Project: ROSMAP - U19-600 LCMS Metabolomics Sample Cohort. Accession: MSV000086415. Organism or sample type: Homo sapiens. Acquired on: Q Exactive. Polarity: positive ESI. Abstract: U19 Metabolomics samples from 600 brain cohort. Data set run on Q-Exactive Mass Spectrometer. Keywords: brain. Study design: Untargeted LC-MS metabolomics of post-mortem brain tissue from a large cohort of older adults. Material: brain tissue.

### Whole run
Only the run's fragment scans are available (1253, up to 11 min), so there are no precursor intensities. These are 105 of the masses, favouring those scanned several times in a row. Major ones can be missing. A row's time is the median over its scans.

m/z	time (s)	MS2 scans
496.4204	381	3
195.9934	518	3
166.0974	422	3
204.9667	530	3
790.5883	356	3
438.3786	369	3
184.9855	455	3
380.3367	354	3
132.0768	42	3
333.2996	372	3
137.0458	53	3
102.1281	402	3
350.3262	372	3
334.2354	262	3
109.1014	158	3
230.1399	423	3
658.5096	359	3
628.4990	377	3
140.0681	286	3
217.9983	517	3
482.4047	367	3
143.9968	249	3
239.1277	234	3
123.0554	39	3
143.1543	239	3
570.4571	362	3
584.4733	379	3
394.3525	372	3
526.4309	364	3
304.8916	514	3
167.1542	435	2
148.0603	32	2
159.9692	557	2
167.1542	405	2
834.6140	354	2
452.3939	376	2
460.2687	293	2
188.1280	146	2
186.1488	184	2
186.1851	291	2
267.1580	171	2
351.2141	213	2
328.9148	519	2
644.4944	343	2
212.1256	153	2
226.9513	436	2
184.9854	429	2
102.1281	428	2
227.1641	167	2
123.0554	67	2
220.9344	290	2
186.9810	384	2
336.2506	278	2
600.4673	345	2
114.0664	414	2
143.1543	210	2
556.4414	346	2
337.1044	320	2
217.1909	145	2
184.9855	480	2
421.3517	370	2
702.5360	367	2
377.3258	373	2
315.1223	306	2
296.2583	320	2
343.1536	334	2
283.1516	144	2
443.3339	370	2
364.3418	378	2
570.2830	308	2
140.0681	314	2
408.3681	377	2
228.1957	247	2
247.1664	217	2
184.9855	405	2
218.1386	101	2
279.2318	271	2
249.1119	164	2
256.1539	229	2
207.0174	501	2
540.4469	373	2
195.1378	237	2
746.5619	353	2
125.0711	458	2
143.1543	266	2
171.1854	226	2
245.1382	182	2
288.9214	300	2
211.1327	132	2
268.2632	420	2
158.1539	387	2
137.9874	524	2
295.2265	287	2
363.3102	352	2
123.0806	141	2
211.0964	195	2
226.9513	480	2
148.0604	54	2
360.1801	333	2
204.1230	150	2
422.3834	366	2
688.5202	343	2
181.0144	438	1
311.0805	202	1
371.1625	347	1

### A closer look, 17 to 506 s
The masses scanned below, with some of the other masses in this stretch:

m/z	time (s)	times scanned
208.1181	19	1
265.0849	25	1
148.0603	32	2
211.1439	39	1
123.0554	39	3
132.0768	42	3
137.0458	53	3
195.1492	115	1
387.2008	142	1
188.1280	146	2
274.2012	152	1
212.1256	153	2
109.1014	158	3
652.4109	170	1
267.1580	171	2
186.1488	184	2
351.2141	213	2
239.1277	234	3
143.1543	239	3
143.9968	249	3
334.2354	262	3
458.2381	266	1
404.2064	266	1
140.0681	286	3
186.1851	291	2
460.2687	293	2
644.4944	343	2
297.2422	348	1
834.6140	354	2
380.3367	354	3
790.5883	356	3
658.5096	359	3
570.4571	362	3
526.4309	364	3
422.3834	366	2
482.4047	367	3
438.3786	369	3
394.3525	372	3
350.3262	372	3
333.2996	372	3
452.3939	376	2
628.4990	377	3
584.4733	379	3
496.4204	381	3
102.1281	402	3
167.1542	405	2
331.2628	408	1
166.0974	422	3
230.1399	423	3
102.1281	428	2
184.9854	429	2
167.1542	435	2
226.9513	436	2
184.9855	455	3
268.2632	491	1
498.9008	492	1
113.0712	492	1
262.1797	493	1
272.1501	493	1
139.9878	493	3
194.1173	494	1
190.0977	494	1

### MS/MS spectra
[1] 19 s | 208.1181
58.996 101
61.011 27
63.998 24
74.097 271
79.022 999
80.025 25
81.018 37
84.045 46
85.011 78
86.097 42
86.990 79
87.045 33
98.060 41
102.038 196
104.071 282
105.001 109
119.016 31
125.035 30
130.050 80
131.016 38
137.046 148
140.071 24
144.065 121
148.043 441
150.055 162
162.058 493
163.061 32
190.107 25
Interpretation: Ion formula probably C8H18NO5+. This ion alone may not settle the call. Much of the strong signal is not assigned to this ion.

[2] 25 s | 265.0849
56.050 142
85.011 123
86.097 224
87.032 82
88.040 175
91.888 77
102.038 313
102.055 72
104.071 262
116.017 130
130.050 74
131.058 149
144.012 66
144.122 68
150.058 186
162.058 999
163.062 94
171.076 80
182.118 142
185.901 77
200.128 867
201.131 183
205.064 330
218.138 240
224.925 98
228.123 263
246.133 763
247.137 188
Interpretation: Ion C9H17N2O5S+, likely [M+H]+ of C9H16N2O5S; structure open. (p = 0.94).
Peaks: 205.064 C7H13N2O3S+; 171.076 C7H11N2O3+; 162.058 C6H12NO2S+; 150.058 C5H12NO2S+; 144.012 C5H6NO2S+; 130.050 C5H8NO3+; 116.017 C4H6NOS+; 104.071 C4H10NO2+; 102.055 C4H8NO2+; 102.038 C4H8NS+; 88.040 C3H6NO2+; 86.097 C5H12N+; 85.011 C4H5S+; 56.050 C3H6N+

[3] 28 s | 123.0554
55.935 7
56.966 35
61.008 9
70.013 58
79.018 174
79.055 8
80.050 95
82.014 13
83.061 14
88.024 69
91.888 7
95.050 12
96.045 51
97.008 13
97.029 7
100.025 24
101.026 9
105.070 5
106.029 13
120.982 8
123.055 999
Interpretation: C6H6N2O, seen as [M+H]+; assigned to Nicotinamide, NC(=O)c1cccnc1. (p = 0.92).
Chance of each structure for C6H6N2O [M+H]+: 92% Nicotinamide, NC(=O)c1cccnc1; 8% none of these
Peaks: 123.055 precursor; 106.029 C6H4NO+; 96.045 C5H6NO+; 80.050 C5H6N+; 79.018 C5H3O+

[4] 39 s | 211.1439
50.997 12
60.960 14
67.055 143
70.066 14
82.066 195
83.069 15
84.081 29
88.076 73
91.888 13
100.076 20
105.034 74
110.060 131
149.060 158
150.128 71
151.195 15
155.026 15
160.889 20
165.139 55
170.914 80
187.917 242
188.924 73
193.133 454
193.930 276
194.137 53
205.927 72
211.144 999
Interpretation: Ion C11H19N2O2+, likely [M+H]+ of C11H18N2O2; structure open. (p = 0.74).
Peaks: 211.144 precursor; 193.133 C11H17N2O+; 165.139 C10H17N2+; 150.128 C10H16N+; 110.060 C6H8NO+; 105.034 C7H5O+; 100.076 C5H10NO+; 88.076 C4H10NO+; 84.081 C5H10N+; 82.066 C5H8N+; 67.055 C5H7+

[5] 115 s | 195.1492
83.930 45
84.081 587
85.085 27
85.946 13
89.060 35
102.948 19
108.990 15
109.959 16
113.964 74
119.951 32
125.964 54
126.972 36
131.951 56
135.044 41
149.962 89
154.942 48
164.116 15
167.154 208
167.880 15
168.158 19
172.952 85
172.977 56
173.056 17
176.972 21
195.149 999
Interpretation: Ion formula probably C11H19N2O+. (p = 0.77).
Peaks: 195.149 precursor; 167.154 C10H19N2+; 84.081 C5H10N+

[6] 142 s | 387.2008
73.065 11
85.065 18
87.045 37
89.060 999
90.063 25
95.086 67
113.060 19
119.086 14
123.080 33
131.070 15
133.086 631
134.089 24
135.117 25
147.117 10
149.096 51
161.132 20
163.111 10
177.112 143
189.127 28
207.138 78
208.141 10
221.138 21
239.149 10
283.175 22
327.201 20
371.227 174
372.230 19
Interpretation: Ion C19H31O8+, likely [M+H]+ of C19H30O8; structure open. (p = 0.94).
Chance of each structure for C19H30O8 [M+H]+: 6% CC(=O)CCC1=C(C)C(=O)C(OC2OC(CO)C(O)C(O)C2O)CC1(C)C; 5% Citroside A, CC(=O)C=C=C1C(C)(C)CC(O)CC1(C)OC1OC(CO)C(O)C(O)C1O; 4% CC(=O)C=C(O)C1=C(C)CC(OC2OC(CO)C(O)C(O)C2O)CC1(C)C; 85% none of these
Peaks: 207.138 C13H19O2+; 177.112 C8H17O4+; 149.096 C10H13O+; 133.086 C6H13O3+; 95.086 C7H11+; 89.060 C4H9O2+

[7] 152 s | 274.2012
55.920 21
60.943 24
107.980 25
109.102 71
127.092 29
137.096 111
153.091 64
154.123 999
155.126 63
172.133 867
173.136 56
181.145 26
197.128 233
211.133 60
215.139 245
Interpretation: The ion is C14H28NO4+. (p = 0.98).
Peaks: 211.133 C12H19O3+; 172.133 C9H18NO2+; 154.123 C9H16NO+; 137.096 C9H13O+; 109.102 C8H13+

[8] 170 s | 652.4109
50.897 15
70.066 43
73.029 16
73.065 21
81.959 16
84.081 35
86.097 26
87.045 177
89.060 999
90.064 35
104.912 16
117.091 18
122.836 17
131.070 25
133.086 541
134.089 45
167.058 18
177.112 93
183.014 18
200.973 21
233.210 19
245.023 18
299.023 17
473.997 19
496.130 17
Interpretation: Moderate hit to HO-PEG14-OH, OCCOCCOCCOCCOCCOCCOCCOCCOCCOCCOCCOCCOCCOCCO; C28H58O15 as [M+NH4]+. The formula is firmer than the structure.
Peaks: 177.112 C8H17O4+; 133.086 C6H13O3+; 131.070 C6H11O3+; 117.091 C6H13O2+; 89.060 C4H9O2+; 87.045 C4H7O2+; 73.065 C4H9O+

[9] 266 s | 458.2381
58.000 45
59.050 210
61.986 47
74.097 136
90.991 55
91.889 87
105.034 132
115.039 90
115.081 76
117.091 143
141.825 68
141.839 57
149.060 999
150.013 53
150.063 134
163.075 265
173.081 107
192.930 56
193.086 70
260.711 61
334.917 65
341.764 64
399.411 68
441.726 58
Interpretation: Ion C22H36NO9+, likely [M+NH4]+ of C22H32O9; structure open. (p = 0.90).
Peaks: 193.086 C11H13O3+; 173.081 C8H13O4+; 163.075 C10H11O2+; 149.060 C9H9O2+; 117.091 C6H13O2+; 115.039 C5H7O3+; 105.034 C7H5O+; 59.050 C3H7O+

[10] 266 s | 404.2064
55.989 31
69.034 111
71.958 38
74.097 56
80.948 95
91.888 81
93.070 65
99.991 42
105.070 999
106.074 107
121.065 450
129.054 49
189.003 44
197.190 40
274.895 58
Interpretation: Ion C22H30NO6+, likely [M+NH4]+ of C22H26O6; structure open. (p = 0.93).
Chance of each structure for C22H26O6 [M+NH4]+: 47% Cc1ccc(C2OC3COC(c4ccc(C)cc4)OC3C(C(O)CO)O2)cc1; 9% Cc1ccc(C2OCC(C(O)C(O)C3COC(c4ccc(C)cc4)O3)O2)cc1; 4% Cc1ccccc1C1OC2COC(c3ccccc3C)OC2C(C(O)CO)O1; 3% Cc1ccc(C2OCC(C3OC(c4ccc(C)cc4)OC3C(O)CO)O2)cc1; 37% none of these
Peaks: 197.190 C13H25O+; 129.054 C6H9O3+; 121.065 C8H9O+; 105.070 C8H9+; 93.070 C7H9+; 69.034 C4H5O+

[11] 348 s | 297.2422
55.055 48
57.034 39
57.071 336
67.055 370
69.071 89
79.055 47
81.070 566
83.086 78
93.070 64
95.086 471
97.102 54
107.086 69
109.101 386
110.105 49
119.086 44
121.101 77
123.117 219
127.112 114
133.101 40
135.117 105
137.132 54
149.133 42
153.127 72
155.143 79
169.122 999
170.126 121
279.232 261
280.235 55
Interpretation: Level 3: related to the [M+H]+ ion of 2,4,6-Tri-tert-butylphenol, CC(C)(C)c1cc(C(C)(C)C)c(O)c(C(C)(C)C)c1, with +H2O2 (+34.0055 Da). Likely C18H32O3, observed as [M+H]+. The link is tentative.
Peaks: 279.232 C18H31O2+; 169.122 C10H17O2+; 149.133 C11H17+; 135.117 C10H15+; 133.101 C10H13+; 123.117 C9H15+; 121.101 C9H13+; 119.086 C9H11+; 109.101 C8H13+; 107.086 C8H11+; 95.086 C7H11+; 93.070 C7H9+; 83.086 C6H11+; 81.070 C6H9+; 79.055 C6H7+; 69.071 C5H9+; 67.055 C5H7+; 57.071 C4H9+; 55.055 C4H7+

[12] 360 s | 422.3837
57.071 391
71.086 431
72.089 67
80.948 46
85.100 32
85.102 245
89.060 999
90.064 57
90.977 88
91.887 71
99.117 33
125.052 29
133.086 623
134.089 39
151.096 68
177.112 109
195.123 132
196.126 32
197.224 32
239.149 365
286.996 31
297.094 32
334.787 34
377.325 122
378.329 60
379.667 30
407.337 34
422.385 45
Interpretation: [M+NH4]+ of C23H48O5; a weak lead is 2-[2-[2-(2-pentadecoxyethoxy)ethoxy]ethoxy]ethanol, CCCCCCCCCCCCCCCOCCOCCOCCOCCO or something close to it. (p = 0.56).
Peaks: 422.385 precursor; 195.123 C8H19O5+; 151.096 C6H15O4+; 85.102 C6H13+; 71.086 C5H11+; 57.071 C4H9+

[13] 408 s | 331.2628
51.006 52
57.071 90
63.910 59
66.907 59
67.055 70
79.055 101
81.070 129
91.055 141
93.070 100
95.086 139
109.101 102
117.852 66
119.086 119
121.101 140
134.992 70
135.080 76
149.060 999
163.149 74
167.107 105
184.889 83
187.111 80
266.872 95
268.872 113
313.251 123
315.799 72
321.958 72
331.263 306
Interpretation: Ion C22H35O2+, likely [M+H]+ of C22H34O2; structure open. (p = 0.70).
Peaks: 331.263 precursor; 187.111 C13H15O+; 167.107 C10H15O2+; 163.149 C12H19+; 149.060 C9H9O2+; 135.080 C9H11O+; 121.101 C9H13+; 119.086 C9H11+; 109.101 C8H13+; 95.086 C7H11+; 93.070 C7H9+; 91.055 C7H7+; 81.070 C6H9+; 79.055 C6H7+; 67.055 C5H7+; 57.071 C4H9+

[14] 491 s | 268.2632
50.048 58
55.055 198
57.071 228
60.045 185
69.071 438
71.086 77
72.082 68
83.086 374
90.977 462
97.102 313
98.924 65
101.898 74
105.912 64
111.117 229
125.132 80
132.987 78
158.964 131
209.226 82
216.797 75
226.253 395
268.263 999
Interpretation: Ion formula probably C17H34NO+. (p = 0.88).
Peaks: 268.263 precursor; 226.253 C15H32N+; 209.226 C15H29+; 125.132 C9H17+; 111.117 C8H15+; 97.102 C7H13+; 83.086 C6H11+; 72.082 C4H10N+; 71.086 C5H11+; 69.071 C5H9+; 60.045 C2H6NO+; 57.071 C4H9+; 55.055 C4H7+

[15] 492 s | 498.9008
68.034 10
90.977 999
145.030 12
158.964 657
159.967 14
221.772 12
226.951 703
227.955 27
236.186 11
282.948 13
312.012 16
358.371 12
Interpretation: Reads as salt cluster ion. (p = 0.96)

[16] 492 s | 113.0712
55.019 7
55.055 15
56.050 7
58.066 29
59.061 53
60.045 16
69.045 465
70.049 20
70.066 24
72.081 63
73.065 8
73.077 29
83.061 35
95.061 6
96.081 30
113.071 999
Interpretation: Ion C5H9N2O+, likely [M+H]+ of C5H8N2O; structure open. (p = 0.83).
Chance of each structure for C5H8N2O [M+H]+: 28% OCCn1ccnc1; 72% none of these
Peaks: 113.071 precursor; 83.061 C4H7N2+; 70.066 C4H8N+; 69.045 C3H5N2+; 59.061 C2H7N2+; 58.066 C3H8N+

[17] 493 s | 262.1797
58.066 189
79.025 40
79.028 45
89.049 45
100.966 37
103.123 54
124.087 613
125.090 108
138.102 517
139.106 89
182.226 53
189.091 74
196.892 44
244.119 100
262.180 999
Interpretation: The ion is C16H24NO2+. This scan alone may not settle the call.

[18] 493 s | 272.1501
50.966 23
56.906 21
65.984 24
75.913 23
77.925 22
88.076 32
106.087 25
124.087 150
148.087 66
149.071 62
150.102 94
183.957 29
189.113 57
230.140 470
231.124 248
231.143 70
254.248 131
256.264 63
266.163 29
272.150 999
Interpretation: Neutral losses: C2H2O to 230.140. Small ions: 148.087 C8H10N3+, 124.087 C6H10N3+, 106.087 C4H12NO2+, 88.076 C4H10NO+. Candidate ion formulas, none certain: C14H18N5O+ 0.17. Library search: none.

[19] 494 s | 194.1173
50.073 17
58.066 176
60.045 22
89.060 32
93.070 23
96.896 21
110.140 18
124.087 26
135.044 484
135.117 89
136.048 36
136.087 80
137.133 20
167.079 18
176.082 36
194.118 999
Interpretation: Ion formula probably C11H16NO2+. (p = 0.85).
Chance of each structure for C11H16NO2 [M]+: 26% (4-carboxyphenyl)methyl-trimethylazanium, C[N+](C)(C)Cc1ccc(C(=O)O)cc1; 9% (3-carboxyphenyl)methyl-trimethylazanium, C[N+](C)(C)Cc1cccc(C(=O)O)c1; 65% none of these
Peaks: 194.118 precursor; 135.117 C10H15+; 135.044 C8H7O2+; 93.070 C7H9+; 60.045 C2H6NO+; 58.066 C3H8N+

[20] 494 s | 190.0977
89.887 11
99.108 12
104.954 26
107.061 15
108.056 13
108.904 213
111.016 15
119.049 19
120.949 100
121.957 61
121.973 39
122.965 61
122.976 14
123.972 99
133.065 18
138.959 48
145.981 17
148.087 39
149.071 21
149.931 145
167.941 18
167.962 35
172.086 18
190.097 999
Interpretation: Reads as inorganic or metal-containing ion. (p = 0.80)

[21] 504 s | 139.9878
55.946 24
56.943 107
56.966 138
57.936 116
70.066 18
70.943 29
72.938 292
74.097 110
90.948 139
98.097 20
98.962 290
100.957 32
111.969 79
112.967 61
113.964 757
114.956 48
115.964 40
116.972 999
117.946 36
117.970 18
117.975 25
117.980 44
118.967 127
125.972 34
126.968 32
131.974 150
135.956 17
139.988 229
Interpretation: Reads as inorganic or metal-containing ion. (p = 0.80)

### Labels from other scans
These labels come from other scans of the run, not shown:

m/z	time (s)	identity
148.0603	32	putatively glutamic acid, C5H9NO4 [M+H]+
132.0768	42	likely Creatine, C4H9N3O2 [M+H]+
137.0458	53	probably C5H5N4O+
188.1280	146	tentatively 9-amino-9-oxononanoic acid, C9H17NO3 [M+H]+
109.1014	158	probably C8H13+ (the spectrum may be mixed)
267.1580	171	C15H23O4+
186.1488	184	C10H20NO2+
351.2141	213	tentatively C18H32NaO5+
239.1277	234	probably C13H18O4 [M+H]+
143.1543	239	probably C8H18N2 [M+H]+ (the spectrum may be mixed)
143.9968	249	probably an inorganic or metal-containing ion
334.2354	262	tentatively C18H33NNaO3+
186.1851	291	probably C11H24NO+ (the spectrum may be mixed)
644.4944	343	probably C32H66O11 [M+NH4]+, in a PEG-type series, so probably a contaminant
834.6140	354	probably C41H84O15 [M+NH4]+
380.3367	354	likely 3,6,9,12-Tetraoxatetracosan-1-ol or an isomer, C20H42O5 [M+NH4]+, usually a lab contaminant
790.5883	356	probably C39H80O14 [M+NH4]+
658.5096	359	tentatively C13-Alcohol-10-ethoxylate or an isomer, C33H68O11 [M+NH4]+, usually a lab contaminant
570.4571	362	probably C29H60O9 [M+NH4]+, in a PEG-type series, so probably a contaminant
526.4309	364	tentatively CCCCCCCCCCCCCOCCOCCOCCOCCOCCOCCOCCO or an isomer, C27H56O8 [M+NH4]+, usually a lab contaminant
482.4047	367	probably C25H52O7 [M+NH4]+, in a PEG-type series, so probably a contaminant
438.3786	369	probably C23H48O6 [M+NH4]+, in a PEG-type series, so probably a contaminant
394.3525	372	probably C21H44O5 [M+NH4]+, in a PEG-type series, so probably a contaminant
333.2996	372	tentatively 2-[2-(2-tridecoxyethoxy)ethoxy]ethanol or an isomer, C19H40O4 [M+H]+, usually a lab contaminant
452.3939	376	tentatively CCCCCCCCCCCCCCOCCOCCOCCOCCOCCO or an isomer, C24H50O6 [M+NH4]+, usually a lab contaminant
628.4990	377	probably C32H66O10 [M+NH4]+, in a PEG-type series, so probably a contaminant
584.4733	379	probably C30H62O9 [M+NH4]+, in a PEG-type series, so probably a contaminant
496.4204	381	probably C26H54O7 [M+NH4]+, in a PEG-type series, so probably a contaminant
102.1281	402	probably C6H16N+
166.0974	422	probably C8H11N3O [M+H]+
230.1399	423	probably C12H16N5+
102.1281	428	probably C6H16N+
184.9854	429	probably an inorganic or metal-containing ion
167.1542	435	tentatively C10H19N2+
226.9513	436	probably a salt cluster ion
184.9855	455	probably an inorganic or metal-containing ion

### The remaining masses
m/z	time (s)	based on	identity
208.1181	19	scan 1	tentatively C8H18NO5+ (the spectrum may be mixed)
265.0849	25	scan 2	probably C9H16N2O5S [M+H]+
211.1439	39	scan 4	probably C11H18N2O2 [M+H]+
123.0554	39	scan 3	Nicotinamide, C6H6N2O [M+H]+
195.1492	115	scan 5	tentatively C11H19N2O+
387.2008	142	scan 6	probably C19H30O8 [M+H]+
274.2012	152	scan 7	C14H28NO4+
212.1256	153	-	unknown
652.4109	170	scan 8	tentatively HO-PEG14-OH or an isomer, C28H58O15 [M+NH4]+, usually a lab contaminant
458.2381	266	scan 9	probably C22H32O9 [M+NH4]+
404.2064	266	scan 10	probably C22H26O6 [M+NH4]+
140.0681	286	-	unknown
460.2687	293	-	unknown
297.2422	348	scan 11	probably C18H32O3 [M+H]+
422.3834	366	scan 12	tentatively 2-[2-[2-(2-pentadecoxyethoxy)ethoxy]ethoxy]ethanol or an isomer, C23H48O5 [M+NH4]+, usually a lab contaminant
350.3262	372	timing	probably [M+NH4]+ of the molecule that gives 333.2996 (tentatively 2-[2-(2-tridecoxyethoxy)ethoxy]ethanol or an isomer), usually a lab contaminant
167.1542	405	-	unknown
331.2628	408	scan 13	probably C22H34O2 [M+H]+
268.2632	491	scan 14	tentatively C17H34NO+
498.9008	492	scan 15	probably a salt cluster ion
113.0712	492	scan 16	probably C5H8N2O [M+H]+
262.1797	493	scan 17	probably C16H24NO2+
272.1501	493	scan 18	unknown
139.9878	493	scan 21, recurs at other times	probably an inorganic or metal-containing ion (perhaps background, or a peak's tail)
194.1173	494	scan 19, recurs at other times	tentatively C11H16NO2+ (perhaps background, or a peak's tail)
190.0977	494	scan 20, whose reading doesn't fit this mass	unknown

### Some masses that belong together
- At 372 s, 2 masses probably come from one molecule, tentatively 2-[2-(2-tridecoxyethoxy)ethoxy]ethanol or an isomer (C19H40O4), usually a lab contaminant: 333.2996 [M+H]+ and 350.3262 [M+NH4]+.